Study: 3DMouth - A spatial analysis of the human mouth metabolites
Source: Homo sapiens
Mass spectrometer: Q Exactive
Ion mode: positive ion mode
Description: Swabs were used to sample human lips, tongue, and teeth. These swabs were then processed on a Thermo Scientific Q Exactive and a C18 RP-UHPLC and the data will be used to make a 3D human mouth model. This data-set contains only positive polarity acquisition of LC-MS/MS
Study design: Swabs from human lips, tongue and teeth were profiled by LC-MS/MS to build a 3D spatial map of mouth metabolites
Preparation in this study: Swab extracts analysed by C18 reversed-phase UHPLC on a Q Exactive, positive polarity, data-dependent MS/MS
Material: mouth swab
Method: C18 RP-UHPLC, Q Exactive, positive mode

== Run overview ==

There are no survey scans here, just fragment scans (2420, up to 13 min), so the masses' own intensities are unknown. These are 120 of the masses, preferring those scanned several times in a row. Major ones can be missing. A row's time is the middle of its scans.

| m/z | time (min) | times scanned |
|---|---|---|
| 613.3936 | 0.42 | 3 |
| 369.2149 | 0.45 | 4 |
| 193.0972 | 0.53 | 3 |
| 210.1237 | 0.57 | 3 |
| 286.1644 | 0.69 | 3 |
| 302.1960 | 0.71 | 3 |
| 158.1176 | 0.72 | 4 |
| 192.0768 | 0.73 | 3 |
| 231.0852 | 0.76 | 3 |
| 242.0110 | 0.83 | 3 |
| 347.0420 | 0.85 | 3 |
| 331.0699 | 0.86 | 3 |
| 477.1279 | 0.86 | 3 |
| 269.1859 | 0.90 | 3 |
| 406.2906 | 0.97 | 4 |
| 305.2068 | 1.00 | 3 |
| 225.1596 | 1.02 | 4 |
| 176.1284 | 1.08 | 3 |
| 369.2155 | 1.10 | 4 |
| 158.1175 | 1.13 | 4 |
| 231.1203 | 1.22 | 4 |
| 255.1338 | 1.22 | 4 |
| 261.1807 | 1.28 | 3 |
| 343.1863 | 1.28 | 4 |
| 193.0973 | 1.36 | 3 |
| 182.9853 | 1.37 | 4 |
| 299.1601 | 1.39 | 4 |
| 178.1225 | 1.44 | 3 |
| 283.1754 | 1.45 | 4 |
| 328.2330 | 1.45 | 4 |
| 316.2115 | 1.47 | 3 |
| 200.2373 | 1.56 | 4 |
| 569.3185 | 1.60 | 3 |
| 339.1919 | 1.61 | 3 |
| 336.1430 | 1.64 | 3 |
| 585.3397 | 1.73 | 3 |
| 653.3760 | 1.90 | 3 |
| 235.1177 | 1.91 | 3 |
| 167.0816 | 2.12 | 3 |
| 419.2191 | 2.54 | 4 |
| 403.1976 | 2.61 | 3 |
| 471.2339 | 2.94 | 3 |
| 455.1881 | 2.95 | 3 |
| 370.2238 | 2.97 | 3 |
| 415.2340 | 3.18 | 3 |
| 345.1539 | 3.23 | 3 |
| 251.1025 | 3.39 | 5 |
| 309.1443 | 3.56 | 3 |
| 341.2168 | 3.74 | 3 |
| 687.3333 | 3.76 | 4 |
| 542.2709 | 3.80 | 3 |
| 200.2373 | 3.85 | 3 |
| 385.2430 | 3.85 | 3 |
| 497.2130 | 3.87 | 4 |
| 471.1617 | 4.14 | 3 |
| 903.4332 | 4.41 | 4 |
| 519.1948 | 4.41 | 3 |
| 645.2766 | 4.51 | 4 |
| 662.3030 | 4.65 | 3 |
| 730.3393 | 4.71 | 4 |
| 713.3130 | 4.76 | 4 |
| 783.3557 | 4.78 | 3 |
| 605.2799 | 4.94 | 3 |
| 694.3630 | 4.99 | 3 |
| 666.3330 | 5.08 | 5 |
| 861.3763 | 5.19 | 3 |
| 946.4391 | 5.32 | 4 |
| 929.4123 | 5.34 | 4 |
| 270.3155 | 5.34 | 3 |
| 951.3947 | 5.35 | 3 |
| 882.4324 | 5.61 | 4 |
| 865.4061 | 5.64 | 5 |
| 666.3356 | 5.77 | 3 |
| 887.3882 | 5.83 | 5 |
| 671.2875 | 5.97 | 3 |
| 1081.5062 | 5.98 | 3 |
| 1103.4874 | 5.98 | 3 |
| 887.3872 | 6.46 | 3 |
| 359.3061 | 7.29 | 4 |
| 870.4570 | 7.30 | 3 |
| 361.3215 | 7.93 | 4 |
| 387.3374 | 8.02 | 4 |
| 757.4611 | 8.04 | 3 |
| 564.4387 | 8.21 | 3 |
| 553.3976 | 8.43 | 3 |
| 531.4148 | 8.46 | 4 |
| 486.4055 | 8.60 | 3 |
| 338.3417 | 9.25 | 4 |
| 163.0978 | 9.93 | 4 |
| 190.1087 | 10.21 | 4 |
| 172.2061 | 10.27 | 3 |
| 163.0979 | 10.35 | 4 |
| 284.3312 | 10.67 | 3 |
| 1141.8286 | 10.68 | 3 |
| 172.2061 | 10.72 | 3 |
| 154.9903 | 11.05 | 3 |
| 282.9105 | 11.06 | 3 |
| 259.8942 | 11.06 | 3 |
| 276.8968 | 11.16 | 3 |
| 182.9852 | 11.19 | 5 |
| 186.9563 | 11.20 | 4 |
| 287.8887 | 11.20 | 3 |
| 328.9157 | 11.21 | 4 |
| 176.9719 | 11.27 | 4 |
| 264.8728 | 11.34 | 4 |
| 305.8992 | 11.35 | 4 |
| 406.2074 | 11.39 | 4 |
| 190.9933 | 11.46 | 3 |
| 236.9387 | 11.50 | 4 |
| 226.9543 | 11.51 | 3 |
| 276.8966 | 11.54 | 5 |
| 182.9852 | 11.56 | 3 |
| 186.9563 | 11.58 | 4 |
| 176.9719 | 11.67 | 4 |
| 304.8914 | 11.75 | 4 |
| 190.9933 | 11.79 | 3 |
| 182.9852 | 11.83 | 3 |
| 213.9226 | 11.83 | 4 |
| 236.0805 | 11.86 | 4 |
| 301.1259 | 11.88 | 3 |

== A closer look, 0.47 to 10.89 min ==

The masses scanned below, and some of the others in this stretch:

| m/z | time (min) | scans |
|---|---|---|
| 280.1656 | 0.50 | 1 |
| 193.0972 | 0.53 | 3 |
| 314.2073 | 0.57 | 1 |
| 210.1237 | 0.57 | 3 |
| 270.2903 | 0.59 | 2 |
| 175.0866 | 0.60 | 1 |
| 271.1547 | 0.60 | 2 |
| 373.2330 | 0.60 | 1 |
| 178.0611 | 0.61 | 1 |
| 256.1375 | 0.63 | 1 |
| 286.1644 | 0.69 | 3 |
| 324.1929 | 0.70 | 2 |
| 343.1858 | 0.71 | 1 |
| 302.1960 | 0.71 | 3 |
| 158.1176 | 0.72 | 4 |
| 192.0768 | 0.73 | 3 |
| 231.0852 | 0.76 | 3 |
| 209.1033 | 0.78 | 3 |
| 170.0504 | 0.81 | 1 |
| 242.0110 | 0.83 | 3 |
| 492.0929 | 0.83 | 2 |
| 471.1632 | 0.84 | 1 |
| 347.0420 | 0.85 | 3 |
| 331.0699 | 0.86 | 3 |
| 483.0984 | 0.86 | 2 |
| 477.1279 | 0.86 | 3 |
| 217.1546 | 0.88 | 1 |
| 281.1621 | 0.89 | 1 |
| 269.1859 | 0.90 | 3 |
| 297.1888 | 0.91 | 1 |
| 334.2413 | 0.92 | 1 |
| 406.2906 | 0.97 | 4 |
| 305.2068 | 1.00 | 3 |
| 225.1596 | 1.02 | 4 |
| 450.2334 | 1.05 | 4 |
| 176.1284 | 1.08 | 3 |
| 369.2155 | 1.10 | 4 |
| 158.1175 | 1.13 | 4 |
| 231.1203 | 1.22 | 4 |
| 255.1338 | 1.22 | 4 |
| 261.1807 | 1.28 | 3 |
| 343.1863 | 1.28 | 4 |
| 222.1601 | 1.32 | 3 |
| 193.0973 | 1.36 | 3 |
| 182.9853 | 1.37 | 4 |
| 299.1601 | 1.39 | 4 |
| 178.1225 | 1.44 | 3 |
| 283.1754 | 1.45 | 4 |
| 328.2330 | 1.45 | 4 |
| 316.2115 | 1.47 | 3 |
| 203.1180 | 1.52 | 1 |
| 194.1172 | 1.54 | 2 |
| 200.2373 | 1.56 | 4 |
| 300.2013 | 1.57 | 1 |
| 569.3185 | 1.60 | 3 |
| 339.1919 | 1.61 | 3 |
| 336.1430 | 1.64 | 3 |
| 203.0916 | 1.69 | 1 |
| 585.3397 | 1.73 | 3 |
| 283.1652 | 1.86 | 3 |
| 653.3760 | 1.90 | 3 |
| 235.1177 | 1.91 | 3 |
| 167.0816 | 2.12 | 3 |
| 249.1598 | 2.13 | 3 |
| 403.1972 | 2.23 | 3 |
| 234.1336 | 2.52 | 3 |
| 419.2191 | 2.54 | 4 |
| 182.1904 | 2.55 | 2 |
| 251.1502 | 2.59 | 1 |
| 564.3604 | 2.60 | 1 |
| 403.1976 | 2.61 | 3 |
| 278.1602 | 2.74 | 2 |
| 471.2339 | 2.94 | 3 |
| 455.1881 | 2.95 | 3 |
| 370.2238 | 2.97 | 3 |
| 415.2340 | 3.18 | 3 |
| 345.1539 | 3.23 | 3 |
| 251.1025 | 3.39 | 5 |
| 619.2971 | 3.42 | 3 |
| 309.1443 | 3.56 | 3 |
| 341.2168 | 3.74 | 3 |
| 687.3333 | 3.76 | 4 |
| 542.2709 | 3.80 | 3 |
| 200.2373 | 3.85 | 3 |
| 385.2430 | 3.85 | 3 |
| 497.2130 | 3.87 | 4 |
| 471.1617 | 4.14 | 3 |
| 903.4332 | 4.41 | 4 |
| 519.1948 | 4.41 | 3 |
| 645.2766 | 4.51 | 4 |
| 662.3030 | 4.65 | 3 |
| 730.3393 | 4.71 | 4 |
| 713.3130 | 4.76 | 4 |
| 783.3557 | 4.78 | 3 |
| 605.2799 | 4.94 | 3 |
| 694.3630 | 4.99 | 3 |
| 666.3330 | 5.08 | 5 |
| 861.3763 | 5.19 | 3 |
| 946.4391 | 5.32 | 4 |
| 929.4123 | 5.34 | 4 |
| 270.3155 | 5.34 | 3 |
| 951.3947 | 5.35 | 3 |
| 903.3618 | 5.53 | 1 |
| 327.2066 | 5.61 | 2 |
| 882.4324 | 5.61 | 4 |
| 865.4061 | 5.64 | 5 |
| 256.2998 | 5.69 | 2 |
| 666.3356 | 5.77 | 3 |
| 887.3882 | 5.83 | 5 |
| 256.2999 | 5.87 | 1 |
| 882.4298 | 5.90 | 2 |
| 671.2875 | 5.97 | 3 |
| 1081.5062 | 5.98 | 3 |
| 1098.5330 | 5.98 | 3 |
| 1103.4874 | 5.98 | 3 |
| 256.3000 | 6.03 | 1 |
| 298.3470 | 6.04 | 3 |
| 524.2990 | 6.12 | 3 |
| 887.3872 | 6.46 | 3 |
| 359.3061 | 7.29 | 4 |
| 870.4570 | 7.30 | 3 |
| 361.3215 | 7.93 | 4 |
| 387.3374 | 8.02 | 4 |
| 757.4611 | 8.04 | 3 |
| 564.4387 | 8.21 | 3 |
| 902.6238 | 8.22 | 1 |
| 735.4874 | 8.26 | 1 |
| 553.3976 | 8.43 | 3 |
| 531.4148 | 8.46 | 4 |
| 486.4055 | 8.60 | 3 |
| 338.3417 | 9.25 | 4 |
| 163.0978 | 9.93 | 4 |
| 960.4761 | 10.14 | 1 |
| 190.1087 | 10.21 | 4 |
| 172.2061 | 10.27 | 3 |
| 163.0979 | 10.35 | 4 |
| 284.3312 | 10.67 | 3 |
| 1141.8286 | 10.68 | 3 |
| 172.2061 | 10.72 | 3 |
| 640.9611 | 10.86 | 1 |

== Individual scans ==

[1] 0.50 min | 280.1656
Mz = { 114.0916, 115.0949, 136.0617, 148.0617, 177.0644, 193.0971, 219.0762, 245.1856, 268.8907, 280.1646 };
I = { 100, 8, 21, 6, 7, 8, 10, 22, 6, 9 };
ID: Tentative composition C14H22N3O3+.
Fragment ions:
280.1646 C14H22N3O3+ (precursor)
193.0971 C10H13N2O2+ (C4H9NO lost)
114.0916 C6H12NO+

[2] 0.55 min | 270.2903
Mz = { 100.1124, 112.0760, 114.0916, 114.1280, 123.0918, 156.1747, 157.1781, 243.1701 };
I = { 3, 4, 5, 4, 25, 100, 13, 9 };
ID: Tentative composition C16H36N3+.
Fragment ions:
156.1747 C10H22N+
114.1280 C7H16N+

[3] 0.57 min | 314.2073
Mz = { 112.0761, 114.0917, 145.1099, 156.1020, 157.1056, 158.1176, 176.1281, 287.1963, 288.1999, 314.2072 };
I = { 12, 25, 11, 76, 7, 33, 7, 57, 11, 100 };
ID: Precursor loses HCN to 287.1963. Formula candidates: C15H28N3O4+, score 0.20. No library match.

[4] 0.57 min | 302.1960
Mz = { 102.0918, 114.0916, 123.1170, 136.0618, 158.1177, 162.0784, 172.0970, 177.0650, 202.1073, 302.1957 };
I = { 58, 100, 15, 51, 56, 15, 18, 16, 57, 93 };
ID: C15H28NO5+; most likely C15H27NO5 as [M+H]+. No structure assigned. A better scan would help confirm this.
Possible structures for C15H27NO5 [M+H]+ (probability):
CC1(C)CC(O)CC(C)(C)N1CCOC(=O)CCC(=O)O, p=42%
none of these, p=58%
Fragment ions:
302.1957 C15H28NO5+ (precursor)
202.1073 C9H16NO4+
172.0970 C8H14NO3+
158.1177 C8H16NO2+
136.0618 C4H10NO4+
123.1170 C9H15+
114.0916 C6H12NO+
102.0918 C5H12NO+

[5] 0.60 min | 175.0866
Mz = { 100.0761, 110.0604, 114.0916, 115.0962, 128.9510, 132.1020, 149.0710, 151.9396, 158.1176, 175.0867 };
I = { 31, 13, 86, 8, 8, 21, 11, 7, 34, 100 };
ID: The ion is C10H11N2O+. Possibly formed in the source.

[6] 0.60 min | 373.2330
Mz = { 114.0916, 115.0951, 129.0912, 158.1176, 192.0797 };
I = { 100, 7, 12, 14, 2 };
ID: Formula candidates: C18H33N2O6+, score 0.20. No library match.

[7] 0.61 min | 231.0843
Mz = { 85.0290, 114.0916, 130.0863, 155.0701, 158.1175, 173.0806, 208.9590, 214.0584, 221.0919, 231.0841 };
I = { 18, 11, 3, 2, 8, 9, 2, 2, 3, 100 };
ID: Tentative composition C9H12N4NaO2+. A better scan would help confirm this.
Fragment ions:
231.0841 C9H12N4NaO2+ (precursor)
214.0584 C9H9N3NaO2+ (NH3 lost)
114.0916 C6H12NO+
85.0290 C4H5O2+

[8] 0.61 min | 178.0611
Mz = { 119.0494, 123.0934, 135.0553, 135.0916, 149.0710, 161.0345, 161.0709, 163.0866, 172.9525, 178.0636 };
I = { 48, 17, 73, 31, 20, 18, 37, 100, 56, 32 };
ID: C8H8N3O2+; most likely C8H7N3O2 as [M+H]+. No structure assigned.

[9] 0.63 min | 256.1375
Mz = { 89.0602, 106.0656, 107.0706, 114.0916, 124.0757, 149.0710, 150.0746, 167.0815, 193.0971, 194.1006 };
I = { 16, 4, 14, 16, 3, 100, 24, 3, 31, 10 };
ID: Tentative composition C12H19N2O4+. What was isolated is the M+1 isotope of that ion.

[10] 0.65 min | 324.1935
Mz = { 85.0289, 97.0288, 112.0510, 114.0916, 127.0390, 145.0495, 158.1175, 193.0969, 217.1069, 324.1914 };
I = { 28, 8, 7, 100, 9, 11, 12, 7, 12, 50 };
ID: C16H26N3O4+; most likely C16H25N3O4 as [M+H]+. No structure assigned. A better scan would help confirm this.
Fragment ions:
324.1914 C16H26N3O4+ (precursor)
193.0969 C10H13N2O2+
158.1175 C8H16NO2+
145.0495 C6H9O4+
127.0390 C6H7O3+
114.0916 C6H12NO+
112.0510 C4H6N3O+
97.0288 C5H5O2+
85.0289 C4H5O2+

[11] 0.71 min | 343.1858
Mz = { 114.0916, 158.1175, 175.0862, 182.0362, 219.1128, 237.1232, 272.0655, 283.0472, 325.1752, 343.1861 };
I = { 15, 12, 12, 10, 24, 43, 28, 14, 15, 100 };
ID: Precursor loses H2O to 325.1752. Formula: undetermined. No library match.

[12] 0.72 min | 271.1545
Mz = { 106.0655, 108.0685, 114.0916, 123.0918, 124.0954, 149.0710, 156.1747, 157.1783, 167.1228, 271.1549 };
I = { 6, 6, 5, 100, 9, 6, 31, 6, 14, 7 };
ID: C15H19N4O+; most likely C15H18N4O as [M+H]+. No structure assigned.
Possible structures for C15H18N4O [M+H]+ (probability):
1,3-bis(5-amino-2-methylphenyl)urea, Cc1ccc(N)cc1NC(=O)Nc1cc(N)ccc1C, p=45%
1,3-bis(3-amino-4-methylphenyl)urea, Cc1ccc(NC(=O)Nc2ccc(C)c(N)c2)cc1N, p=5%
1,3-bis(3-amino-2-methylphenyl)urea, Cc1c(N)cccc1NC(=O)Nc1cccc(N)c1C, p=3%
none of these, p=47%
Fragment ions:
271.1549 C15H19N4O+ (precursor)
149.0710 C8H9N2O+
123.0918 C7H11N2+
114.0916 C6H12NO+
106.0655 C7H8N+

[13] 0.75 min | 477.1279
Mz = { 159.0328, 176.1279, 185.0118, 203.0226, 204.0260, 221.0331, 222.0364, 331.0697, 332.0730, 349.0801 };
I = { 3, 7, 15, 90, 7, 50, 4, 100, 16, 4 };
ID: Reads as metal adduct ion.

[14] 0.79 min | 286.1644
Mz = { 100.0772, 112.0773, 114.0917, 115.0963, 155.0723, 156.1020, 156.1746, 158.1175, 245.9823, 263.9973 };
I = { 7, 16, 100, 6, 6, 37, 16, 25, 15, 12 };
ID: Formula candidates: C14H24NO5+, score 0.58. Assuming C14H24NO5+: assigned product ions: 158.1175 C8H16NO2+, 156.1746 C10H22N+, 156.1020 C8H14NO2+, 114.0917 C6H12NO+, 112.0773 C6H10NO+, 100.0772 C5H10NO+. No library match.

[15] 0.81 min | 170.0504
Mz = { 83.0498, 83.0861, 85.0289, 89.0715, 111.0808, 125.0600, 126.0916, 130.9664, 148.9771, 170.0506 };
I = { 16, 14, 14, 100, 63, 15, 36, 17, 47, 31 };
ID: Tentative composition C6H10NaO4+. What was isolated is the M+1 isotope of that ion.

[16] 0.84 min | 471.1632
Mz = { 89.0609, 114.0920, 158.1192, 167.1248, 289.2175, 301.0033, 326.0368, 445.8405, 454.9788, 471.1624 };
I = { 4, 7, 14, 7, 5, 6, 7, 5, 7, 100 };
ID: Tentative composition C20H32KO10+. This ion alone may not settle the call.

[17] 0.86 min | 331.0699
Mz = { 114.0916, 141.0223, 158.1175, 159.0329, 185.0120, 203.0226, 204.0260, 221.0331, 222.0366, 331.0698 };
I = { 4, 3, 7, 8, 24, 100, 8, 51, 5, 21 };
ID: Precursor loses C6H10O4 to 185.0120. Formula candidates: C12H16N2O7P+, score 0.85; C13H16ClN2O6+, score 0.15. The first would be C12H15N2O7P as [M+H]+. Assuming C12H16N2O7P+: assigned ions: 221.0331 C6H10N2O5P+, 203.0226 C6H8N2O4P+, 185.0120 C6H6N2O3P+. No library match.

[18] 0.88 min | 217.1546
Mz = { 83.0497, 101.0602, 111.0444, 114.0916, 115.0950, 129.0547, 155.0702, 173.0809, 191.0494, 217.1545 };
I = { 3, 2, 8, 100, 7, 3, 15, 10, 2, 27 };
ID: C10H21N2O3+; most likely C10H20N2O3 as [M+H]+. No structure assigned.
Fragment ions:
217.1545 C10H21N2O3+ (precursor)
114.0916 C6H12NO+
111.0444 C6H7O2+

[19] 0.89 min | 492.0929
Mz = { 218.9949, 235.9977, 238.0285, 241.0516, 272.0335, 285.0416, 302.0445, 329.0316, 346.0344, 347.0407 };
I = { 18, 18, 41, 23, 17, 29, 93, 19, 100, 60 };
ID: Likely iron adduct ion: FeC18H28O12+.

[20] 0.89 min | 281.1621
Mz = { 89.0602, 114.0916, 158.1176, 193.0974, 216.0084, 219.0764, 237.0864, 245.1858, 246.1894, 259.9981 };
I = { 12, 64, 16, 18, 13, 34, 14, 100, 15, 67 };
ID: Tentative composition C12H25O7+. This spectrum alone may not be enough to confirm it. Some main peaks are unassigned, so the spectrum may be mixed.

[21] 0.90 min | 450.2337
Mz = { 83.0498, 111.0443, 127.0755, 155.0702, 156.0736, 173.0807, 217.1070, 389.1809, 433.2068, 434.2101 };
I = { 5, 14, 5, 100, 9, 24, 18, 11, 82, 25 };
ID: Likely 1,4,7,14,17,20-hexaoxacyclohexacosane-8,13,21,26-tetrone, O=C1CCCCC(=O)OCCOCCOC(=O)CCCCC(=O)OCCOCCO1 (C20H32O10, [M+NH4]+).
Possible structures for C20H32O10 [M+NH4]+ (probability):
1,4,7,14,17,20-hexaoxacyclohexacosane-8,13,21,26-tetrone, O=C1CCCCC(=O)OCCOCCOC(=O)CCCCC(=O)OCCOCCO1, p=74%
none of these, p=26%
Fragment ions:
433.2068 C20H33O10+ (NH3 lost)
389.1809 C18H29O9+ (C2H7NO lost)
217.1070 C10H17O5+
127.0755 C7H11O2+
111.0443 C6H7O2+
83.0498 C5H7O+

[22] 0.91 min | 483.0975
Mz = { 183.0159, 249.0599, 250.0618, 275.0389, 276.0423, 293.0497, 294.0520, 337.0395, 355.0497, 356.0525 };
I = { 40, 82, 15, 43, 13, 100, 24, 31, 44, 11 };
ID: Precursor loses C6H10O4 to 337.0395. Formula: undetermined. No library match.

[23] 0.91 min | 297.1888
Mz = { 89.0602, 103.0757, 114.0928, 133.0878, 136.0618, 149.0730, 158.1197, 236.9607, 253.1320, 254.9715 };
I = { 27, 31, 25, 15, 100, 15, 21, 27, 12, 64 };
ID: The ion is C13H29O7+. A better scan would help confirm this. Some main peaks are unassigned, so the spectrum may be mixed.

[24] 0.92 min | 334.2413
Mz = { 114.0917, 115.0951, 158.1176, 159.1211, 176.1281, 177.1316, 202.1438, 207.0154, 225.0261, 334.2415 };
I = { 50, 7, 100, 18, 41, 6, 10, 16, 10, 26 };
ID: Formula candidates: C17H36NO3S+, score 0.20; C20H32NO3+, score 0.11. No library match.

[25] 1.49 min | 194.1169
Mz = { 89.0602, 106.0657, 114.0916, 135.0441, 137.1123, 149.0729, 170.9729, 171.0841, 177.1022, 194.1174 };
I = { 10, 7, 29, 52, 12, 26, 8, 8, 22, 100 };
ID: The ion is C11H16NO2+.
Fragment ions:
194.1174 C11H16NO2+ (precursor)
135.0441 C8H7O2+ (C3H9N lost)
114.0916 C6H12NO+ (C5H4O lost)
106.0657 C7H8N+ (C4H8O2 lost)

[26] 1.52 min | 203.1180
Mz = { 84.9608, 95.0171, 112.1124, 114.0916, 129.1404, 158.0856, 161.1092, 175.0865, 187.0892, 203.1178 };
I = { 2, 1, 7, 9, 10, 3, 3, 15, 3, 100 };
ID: The ion is C12H15N2O+.
Fragment ions:
203.1178 C12H15N2O+ (precursor)
187.0892 C11H11N2O+ (CH4 lost)
175.0865 C10H11N2O+ (C2H4 lost)
161.1092 C10H13N2+ (C2H2O lost)
114.0916 C6H12NO+ (C6H3N lost)

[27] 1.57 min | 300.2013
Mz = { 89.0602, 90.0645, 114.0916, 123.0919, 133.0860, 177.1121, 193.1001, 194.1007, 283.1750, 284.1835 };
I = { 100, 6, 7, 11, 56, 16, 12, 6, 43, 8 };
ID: [M+NH4]+ of C12H26O7: Hexaethylene glycol, OCCOCCOCCOCCOCCOCCO.
Possible structures for C12H26O7 [M+NH4]+ (probability):
Hexaethylene glycol, OCCOCCOCCOCCOCCOCCO, p=91%
none of these, p=9%
Fragment ions:
283.1750 C12H27O7+ (NH3 lost)
133.0860 C6H13O3+
89.0602 C4H9O2+

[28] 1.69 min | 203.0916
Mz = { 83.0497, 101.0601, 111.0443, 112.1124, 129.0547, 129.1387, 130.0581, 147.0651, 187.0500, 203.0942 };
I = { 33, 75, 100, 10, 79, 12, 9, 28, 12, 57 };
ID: C9H15O5+; most likely C9H14O5 as [M+H]+. No structure assigned.
Possible structures (probability):
6-(2,3-dihydroxypropoxy)-6-oxohexanoic acid, O=C(O)CCCCC(=O)OCC(O)CO as [M+H-H2O]+, p=9%
6-(oxiran-2-ylmethoxy)-6-oxohexanoic acid, O=C(O)CCCCC(=O)OCC1CO1 as [M+H]+, p=3%
O=C1CCCCC(=O)OCC(O)CO1 as [M+H]+ (in silico), p=3%
none of these, p=85%
Fragment ions:
203.0942 C9H15O5+ (precursor)
147.0651 C6H11O4+ (C3H4O lost)
129.0547 C6H9O3+ (C3H6O2 lost)
111.0443 C6H7O2+ (C3H8O3 lost)
101.0601 C5H9O2+
83.0497 C5H7O+

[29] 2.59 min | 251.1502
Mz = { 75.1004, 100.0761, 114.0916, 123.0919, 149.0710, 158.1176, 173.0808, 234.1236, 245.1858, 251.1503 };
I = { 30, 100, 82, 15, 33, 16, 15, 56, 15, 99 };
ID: C12H19N4O2+; most likely C12H18N4O2 as [M+H]+. No structure assigned.
Fragment ions:
251.1503 C12H19N4O2+ (precursor)
234.1236 C12H16N3O2+ (NH3 lost)
158.1176 C8H16NO2+ (C4H3N3 lost)
149.0710 C8H9N2O+
123.0919 C7H11N2+
114.0916 C6H12NO+
100.0761 C5H10NO+

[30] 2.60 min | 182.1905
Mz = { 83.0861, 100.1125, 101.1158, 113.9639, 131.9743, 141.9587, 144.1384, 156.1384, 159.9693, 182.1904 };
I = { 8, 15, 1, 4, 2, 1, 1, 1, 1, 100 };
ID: The ion is C12H24N+.
Fragment ions:
182.1904 C12H24N+ (precursor)
100.1125 C6H14N+ (C6H10 lost)
83.0861 C6H11+ (C6H13N lost)

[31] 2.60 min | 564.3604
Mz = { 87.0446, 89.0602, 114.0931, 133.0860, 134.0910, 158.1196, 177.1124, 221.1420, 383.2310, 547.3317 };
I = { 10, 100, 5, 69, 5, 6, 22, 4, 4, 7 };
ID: The ion is C24H54NO13+.
Fragment ions:
547.3317 C24H51O13+ (NH3 lost)
177.1124 C8H17O4+
158.1196 C8H16NO2+
133.0860 C6H13O3+
89.0602 C4H9O2+
87.0446 C4H7O2+

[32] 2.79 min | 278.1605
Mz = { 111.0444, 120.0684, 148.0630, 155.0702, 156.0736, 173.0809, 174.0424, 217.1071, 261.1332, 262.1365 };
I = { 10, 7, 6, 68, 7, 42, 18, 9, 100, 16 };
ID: Tentative composition C12H24NO6+.
Possible structures for C12H20O6 [M+NH4]+ (probability):
1,4,7,10-tetraoxacyclohexadecane-11,16-dione, O=C1CCCCC(=O)OCCOCCOCCO1, p=27%
1,4,7,10,13,16-hexaoxacyclooctadeca-11,17-diene, C1=COCCOCCOCCOC=COCCO1, p=4%
none of these, p=69%
Fragment ions:
261.1332 C12H21O6+ (NH3 lost)
217.1071 C10H17O5+ (C2H7NO lost)
111.0444 C6H7O2+

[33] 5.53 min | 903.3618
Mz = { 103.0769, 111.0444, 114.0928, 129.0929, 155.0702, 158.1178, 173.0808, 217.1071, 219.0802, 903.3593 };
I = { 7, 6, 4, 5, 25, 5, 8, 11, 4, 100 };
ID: C40H64KO20+; most likely C40H64O20 as [M+K]+. No structure assigned. This ion alone may not settle the call.
Fragment ions:
903.3593 C40H64KO20+ (precursor)
217.1071 C10H17O5+
129.0929 C7H13O2+
111.0444 C6H7O2+
103.0769 C5H11O2+

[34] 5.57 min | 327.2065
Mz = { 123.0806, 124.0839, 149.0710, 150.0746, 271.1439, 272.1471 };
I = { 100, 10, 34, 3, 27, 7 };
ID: C20H27N2O2+; most likely C20H26N2O2 as [M+H]+. No structure assigned. Class: Benzene and substituted derivatives.
Fragment ions:
271.1439 C16H19N2O2+ (C4H8 lost)
149.0710 C8H9N2O+
123.0806 C8H11O+

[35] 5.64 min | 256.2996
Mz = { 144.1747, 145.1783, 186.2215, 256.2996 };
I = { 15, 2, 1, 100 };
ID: The ion is C17H38N+.
Fragment ions:
256.2996 C17H38N+ (precursor)
186.2215 C12H28N+ (C5H10 lost)
144.1747 C9H22N+

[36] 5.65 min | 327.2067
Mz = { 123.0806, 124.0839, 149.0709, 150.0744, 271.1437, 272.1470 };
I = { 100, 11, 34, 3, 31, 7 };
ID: C20H27N2O2+; most likely C20H26N2O2 as [M+H]+. No structure assigned. Class: Benzene and substituted derivatives.
Fragment ions:
271.1437 C16H19N2O2+ (C4H8 lost)
149.0709 C8H9N2O+
123.0806 C8H11O+

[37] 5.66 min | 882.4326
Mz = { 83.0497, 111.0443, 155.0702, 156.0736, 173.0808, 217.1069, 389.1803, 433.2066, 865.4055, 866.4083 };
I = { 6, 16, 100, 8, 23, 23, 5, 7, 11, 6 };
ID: Comes out with scan 33, and together they fit one molecule, C40H64O20, as [M+K]+ there and [M+NH4]+ here. The ion is then C40H68NO20+.
Fragment ions:
866.4083 C39H64NO20+ (CH4 lost)
865.4055 C40H65O20+ (NH3 lost)
389.1803 C18H29O9+
217.1069 C10H17O5+
111.0443 C6H7O2+
83.0497 C5H7O+

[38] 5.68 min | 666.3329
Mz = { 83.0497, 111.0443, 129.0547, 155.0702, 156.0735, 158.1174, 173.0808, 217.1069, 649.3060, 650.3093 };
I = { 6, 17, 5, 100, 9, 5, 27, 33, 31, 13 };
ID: C30H52NO15+; most likely C30H48O15 as [M+NH4]+. No structure assigned.
Possible structures for C30H48O15 [M+NH4]+ (probability):
O=C1CCCCC(=O)OCCOCCOC(=O)CCCCC(=O)OCCOCCOC(=O)CCCCC(=O)OCCOCCO1 (in silico), p=21%
none of these, p=79%
Fragment ions:
649.3060 C30H49O15+ (NH3 lost)
217.1069 C10H17O5+
158.1174 C8H16NO2+
129.0547 C6H9O3+
111.0443 C6H7O2+
83.0497 C5H7O+

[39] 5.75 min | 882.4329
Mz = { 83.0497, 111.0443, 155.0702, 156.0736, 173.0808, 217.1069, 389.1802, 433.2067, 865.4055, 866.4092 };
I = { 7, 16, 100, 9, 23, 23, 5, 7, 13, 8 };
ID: This mass peaks at the same time as that of scan 33, and together they fit one molecule, C40H64O20, as [M+K]+ there and [M+NH4]+ here. The ion is then C40H68NO20+.
Fragment ions:
866.4092 C39H64NO20+ (CH4 lost)
865.4055 C40H65O20+ (NH3 lost)
217.1069 C10H17O5+
111.0443 C6H7O2+
83.0497 C5H7O+

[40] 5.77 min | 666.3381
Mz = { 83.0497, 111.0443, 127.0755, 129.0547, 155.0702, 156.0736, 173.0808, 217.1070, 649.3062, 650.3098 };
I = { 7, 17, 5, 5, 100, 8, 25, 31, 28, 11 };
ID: C30H52NO15+; most likely C30H48O15 as [M+NH4]+. No structure assigned. Class: Carboxylic acids and derivatives.
Possible structures for C30H48O15 [M+NH4]+ (probability):
O=C1CCCCC(=O)OCCOCCOC(=O)CCCCC(=O)OCCOCCOC(=O)CCCCC(=O)OCCOCCO1 (in silico), p=21%
none of these, p=79%
Fragment ions:
649.3062 C30H49O15+ (NH3 lost)
217.1070 C10H17O5+
129.0547 C6H9O3+
127.0755 C7H11O2+
111.0443 C6H7O2+
83.0497 C5H7O+

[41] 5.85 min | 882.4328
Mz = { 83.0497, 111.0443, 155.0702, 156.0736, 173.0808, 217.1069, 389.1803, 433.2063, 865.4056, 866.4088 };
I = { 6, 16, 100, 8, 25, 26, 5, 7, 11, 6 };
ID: C40H68NO20+; most likely C40H64O20 as [M+NH4]+. No structure assigned.
Fragment ions:
865.4056 C40H65O20+ (NH3 lost)
389.1803 C18H29O9+
217.1069 C10H17O5+
111.0443 C6H7O2+
83.0497 C5H7O+

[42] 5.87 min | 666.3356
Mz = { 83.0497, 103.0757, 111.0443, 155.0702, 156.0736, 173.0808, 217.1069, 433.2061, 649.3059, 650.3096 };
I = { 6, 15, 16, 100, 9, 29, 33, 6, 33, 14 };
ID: C30H52NO15+; most likely C30H48O15 as [M+NH4]+. No structure assigned.
Possible structures for C30H48O15 [M+NH4]+ (probability):
O=C1CCCCC(=O)OCCOCCOC(=O)CCCCC(=O)OCCOCCOC(=O)CCCCC(=O)OCCOCCO1 (in silico), p=21%
none of these, p=79%
Fragment ions:
649.3059 C30H49O15+ (NH3 lost)
433.2061 C20H33O10+
217.1069 C10H17O5+
111.0443 C6H7O2+
103.0757 C5H11O2+
83.0497 C5H7O+

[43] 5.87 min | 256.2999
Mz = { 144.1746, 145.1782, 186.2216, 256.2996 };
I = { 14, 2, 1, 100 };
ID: The ion is C17H38N+.
Fragment ions:
256.2996 C17H38N+ (precursor)
186.2216 C12H28N+ (C5H10 lost)
144.1746 C9H22N+

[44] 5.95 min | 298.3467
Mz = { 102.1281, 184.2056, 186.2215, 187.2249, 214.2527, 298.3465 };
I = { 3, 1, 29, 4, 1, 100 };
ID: The ion is C20H44N+. Class: Organonitrogen compounds.
Fragment ions:
298.3465 C20H44N+ (precursor)
186.2215 C12H28N+
102.1281 C6H16N+

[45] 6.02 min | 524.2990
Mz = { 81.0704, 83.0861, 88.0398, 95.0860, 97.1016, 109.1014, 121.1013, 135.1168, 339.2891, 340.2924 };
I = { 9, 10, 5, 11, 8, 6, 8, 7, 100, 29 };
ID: [M+H]+ of C24H46NO9P. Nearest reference: LPS 18:1; the fit is partial.
Fragment ions:
339.2891 C21H39O3+
121.1013 C9H13+
109.1014 C8H13+
88.0398 C3H6NO2+
81.0704 C6H9+

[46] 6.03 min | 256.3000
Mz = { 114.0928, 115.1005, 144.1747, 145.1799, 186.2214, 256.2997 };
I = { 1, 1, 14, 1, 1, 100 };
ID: The ion is C17H38N+.
Fragment ions:
256.2997 C17H38N+ (precursor)
186.2214 C12H28N+ (C5H10 lost)
144.1747 C9H22N+

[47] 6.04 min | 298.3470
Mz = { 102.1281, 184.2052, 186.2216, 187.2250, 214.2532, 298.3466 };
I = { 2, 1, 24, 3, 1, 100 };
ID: The ion is C20H44N+. Class: Organonitrogen compounds.
Fragment ions:
298.3466 C20H44N+ (precursor)
186.2216 C12H28N+
102.1281 C6H16N+

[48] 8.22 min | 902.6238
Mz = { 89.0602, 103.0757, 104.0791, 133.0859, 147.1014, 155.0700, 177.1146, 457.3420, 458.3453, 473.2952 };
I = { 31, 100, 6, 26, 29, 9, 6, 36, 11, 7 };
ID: Fragments with one fitting formula: 89.0602 C4H9O2+. Commonly read as 89.0602 (polyethylene glycol unit), though other structures fit. Formula: undetermined. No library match.

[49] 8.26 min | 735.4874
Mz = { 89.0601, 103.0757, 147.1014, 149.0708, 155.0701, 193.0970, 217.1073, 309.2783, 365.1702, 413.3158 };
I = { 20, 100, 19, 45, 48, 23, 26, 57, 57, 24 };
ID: Fragments with one fitting formula: 89.0601 C4H9O2+. Commonly read as 89.0601 (polyethylene glycol unit), though other structures fit. Formula: undetermined. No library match.

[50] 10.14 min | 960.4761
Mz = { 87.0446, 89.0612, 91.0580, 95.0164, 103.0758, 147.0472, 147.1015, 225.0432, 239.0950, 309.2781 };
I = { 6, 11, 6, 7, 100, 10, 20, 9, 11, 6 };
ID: Fragments with one fitting formula: 89.0612 C4H9O2+, 87.0446 C4H7O2+. Formula: undetermined. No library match.

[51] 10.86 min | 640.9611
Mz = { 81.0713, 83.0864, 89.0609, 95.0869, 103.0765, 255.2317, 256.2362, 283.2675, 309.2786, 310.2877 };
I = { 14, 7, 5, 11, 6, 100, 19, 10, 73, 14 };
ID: Fragments with one fitting formula: 95.0869 C7H11+, 89.0609 C4H9O2+, 83.0864 C6H11+, 81.0713 C6H9+. Formula: undetermined. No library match.

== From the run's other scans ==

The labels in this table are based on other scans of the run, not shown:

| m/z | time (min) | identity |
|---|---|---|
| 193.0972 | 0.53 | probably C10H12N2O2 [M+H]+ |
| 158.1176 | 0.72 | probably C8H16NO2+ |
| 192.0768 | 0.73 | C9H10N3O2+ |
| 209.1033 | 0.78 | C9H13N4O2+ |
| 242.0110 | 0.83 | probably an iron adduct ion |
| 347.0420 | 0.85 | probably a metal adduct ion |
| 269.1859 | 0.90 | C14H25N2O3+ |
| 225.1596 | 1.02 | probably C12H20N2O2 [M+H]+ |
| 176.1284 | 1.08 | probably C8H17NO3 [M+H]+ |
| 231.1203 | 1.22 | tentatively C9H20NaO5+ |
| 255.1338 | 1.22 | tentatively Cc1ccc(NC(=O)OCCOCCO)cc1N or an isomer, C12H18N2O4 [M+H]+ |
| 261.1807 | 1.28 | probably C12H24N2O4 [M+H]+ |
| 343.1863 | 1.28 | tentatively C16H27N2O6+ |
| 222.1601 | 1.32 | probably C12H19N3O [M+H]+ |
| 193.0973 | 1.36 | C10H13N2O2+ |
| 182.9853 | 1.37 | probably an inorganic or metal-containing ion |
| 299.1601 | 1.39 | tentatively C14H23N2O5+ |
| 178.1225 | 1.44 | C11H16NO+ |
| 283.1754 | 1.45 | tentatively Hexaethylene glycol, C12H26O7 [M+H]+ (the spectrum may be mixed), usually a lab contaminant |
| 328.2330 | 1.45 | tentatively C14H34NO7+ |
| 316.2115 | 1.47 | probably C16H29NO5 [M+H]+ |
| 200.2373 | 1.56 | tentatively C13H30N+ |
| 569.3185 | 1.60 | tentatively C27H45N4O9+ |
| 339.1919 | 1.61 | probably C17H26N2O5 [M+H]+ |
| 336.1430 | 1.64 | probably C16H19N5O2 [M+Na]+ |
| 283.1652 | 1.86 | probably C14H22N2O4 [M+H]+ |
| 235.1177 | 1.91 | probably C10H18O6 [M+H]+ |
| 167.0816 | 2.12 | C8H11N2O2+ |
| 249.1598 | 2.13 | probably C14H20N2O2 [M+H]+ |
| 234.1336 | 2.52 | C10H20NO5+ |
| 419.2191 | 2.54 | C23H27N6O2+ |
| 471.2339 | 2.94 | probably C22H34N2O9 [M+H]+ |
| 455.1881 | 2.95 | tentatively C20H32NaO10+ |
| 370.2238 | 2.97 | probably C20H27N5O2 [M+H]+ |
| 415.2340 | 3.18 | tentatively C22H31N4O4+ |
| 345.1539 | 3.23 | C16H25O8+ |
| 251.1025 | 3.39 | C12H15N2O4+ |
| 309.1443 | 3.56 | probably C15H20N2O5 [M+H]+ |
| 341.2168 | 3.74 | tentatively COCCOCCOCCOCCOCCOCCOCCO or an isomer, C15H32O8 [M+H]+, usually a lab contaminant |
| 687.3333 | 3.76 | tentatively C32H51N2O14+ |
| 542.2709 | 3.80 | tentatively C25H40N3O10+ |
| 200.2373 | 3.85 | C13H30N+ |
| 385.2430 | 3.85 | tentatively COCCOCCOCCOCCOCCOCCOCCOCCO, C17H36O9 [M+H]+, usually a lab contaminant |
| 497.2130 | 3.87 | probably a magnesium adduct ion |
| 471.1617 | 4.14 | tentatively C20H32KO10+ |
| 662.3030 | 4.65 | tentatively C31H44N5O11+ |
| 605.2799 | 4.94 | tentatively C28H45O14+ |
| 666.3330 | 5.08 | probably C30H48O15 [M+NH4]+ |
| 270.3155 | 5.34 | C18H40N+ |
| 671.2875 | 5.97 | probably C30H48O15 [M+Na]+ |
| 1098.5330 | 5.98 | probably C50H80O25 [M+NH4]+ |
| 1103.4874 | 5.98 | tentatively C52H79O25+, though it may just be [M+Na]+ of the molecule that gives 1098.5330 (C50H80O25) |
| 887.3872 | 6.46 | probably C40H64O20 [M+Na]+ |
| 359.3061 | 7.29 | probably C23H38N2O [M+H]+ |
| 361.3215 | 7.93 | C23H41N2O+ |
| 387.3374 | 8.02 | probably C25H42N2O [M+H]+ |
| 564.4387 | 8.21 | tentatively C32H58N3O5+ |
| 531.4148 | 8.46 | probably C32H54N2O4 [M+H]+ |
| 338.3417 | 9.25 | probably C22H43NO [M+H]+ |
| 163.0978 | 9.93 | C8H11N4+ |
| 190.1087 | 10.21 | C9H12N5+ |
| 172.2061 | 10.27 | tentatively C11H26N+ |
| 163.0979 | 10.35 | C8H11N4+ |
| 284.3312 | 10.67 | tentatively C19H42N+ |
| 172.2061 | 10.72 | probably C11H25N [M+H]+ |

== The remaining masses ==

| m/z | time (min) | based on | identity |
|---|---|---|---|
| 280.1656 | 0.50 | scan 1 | tentatively C14H22N3O3+ |
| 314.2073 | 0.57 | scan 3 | not assigned |
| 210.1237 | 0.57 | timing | probably [M+NH4]+ of the molecule that gives 193.0972 (C10H12N2O2) |
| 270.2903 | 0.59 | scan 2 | tentatively C16H36N3+ |
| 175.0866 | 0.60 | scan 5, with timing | probably [M+H-H2O]+ of the molecule that gives 193.0972 (C10H12N2O2) |
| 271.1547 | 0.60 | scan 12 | probably C15H18N4O [M+H]+ |
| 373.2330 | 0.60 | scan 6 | not assigned |
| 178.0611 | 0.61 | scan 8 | probably C8H7N3O2 [M+H]+ |
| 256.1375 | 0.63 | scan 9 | perhaps an isotope peak of C12H19N2O4+ |
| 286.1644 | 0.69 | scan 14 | not assigned |
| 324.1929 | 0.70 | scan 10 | probably C16H25N3O4 [M+H]+ |
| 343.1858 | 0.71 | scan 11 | not assigned |
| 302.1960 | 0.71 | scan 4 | probably C15H27NO5 [M+H]+ |
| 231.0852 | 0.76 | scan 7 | tentatively C9H12N4NaO2+ |
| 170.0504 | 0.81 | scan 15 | perhaps an isotope peak of C6H10NaO4+ |
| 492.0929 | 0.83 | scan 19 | probably an iron adduct ion |
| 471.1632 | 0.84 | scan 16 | tentatively C20H32KO10+ |
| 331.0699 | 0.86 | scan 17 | not assigned |
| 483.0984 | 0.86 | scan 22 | not assigned |
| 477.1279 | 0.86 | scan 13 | probably a metal adduct ion |
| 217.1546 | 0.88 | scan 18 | probably C10H20N2O3 [M+H]+ |
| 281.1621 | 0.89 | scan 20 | tentatively C12H25O7+ (the spectrum may be mixed) |
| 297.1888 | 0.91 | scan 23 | probably C13H29O7+ (the spectrum may be mixed) |
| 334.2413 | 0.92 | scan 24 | not assigned |
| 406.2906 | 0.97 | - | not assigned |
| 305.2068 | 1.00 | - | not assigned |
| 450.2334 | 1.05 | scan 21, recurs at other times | likely 1,4,7,14,17,20-hexaoxacyclohexacosane-8,13,21,26-tetrone, C20H32O10 [M+NH4]+, usually a lab contaminant (perhaps background, or a peak's tail) |
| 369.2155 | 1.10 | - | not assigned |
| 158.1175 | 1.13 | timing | probably [M+H-H2O]+ of the molecule that gives 176.1284 (C8H17NO3) |
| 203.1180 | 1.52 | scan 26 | C12H15N2O+ |
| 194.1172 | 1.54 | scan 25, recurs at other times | C11H16NO2+ (perhaps background, or a peak's tail) |
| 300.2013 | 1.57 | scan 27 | Hexaethylene glycol, C12H26O7 [M+NH4]+, usually a lab contaminant |
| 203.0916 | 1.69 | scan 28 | probably C9H14O5 [M+H]+ |
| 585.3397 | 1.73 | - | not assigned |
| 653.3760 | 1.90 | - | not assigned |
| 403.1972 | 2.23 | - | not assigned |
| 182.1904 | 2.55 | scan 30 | C12H24N+ |
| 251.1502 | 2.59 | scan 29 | probably C12H18N4O2 [M+H]+ |
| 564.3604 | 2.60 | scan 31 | C24H54NO13+ |
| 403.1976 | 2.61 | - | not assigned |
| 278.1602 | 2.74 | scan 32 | tentatively C12H24NO6+ |
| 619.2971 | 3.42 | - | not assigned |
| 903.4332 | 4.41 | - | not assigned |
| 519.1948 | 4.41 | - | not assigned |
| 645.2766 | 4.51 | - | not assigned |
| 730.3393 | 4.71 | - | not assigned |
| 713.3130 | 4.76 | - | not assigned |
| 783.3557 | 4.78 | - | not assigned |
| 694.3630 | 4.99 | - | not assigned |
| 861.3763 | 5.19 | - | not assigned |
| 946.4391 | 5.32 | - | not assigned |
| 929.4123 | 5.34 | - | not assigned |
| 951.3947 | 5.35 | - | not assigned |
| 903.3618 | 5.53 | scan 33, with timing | probably [M+K]+ of the molecule that gives 882.4324 (C40H64O20) |
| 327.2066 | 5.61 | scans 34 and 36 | probably C20H26N2O2 [M+H]+ |
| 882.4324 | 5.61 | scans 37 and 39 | probably C40H64O20 [M+NH4]+ |
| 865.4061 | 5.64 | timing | probably [M+H]+ of the molecule that gives 882.4324 (C40H64O20) |
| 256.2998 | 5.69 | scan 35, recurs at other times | C17H38N+ (perhaps background, or a peak's tail) |
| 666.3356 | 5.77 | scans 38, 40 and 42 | probably C30H48O15 [M+NH4]+ |
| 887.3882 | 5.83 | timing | probably [M+Na]+ of the molecule that gives 882.4298 (C40H64O20) |
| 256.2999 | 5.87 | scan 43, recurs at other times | C17H38N+ (perhaps background, or a peak's tail) |
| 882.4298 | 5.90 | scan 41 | probably C40H64O20 [M+NH4]+ |
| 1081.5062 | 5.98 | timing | probably [M+H]+ of the molecule that gives 1098.5330 (C50H80O25) |
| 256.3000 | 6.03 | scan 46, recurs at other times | C17H38N+ (perhaps background, or a peak's tail) |
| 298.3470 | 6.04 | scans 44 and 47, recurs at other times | C20H44N+ (perhaps background, or a peak's tail) |
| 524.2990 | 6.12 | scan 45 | tentatively LPS 18:1 or an isomer, C24H46NO9P [M+H]+ |
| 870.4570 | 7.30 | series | probably an ethoxylated polymer, in a series 44.026 Da apart in neutral mass |
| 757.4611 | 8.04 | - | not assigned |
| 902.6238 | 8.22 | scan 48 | not assigned |
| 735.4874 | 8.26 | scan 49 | not assigned |
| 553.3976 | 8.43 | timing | probably [M+Na]+ of the molecule that gives 531.4148 (C32H54N2O4) |
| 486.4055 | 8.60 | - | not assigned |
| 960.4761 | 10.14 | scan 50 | not assigned |
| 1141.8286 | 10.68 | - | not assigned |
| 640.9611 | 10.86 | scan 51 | not assigned |

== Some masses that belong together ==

- At 0.53 min, 3 masses probably come from one molecule, C10H12N2O2: 193.0972 [M+H]+, 210.1237 [M+NH4]+ and 175.0866 [M+H-H2O]+.
- At 1.08 min, 2 masses probably come from one molecule, C8H17NO3: 176.1284 [M+H]+ and 158.1175 [M+H-H2O]+.
- At 5.61 min, 3 masses probably come from one molecule, C40H64O20: 882.4324 [M+NH4]+, 865.4061 [M+H]+ and 903.3618 [M+K]+.
- At 5.90 min, 2 masses probably come from one molecule, C40H64O20: 882.4298 [M+NH4]+ and 887.3882 [M+Na]+.
- At 5.98 min, 2 masses probably come from one molecule, C50H80O25: 1098.5330 [M+NH4]+ and 1081.5062 [M+H]+.
- At 8.46 min, 2 masses probably come from one molecule, C32H54N2O4: 531.4148 [M+H]+ and 553.3976 [M+Na]+.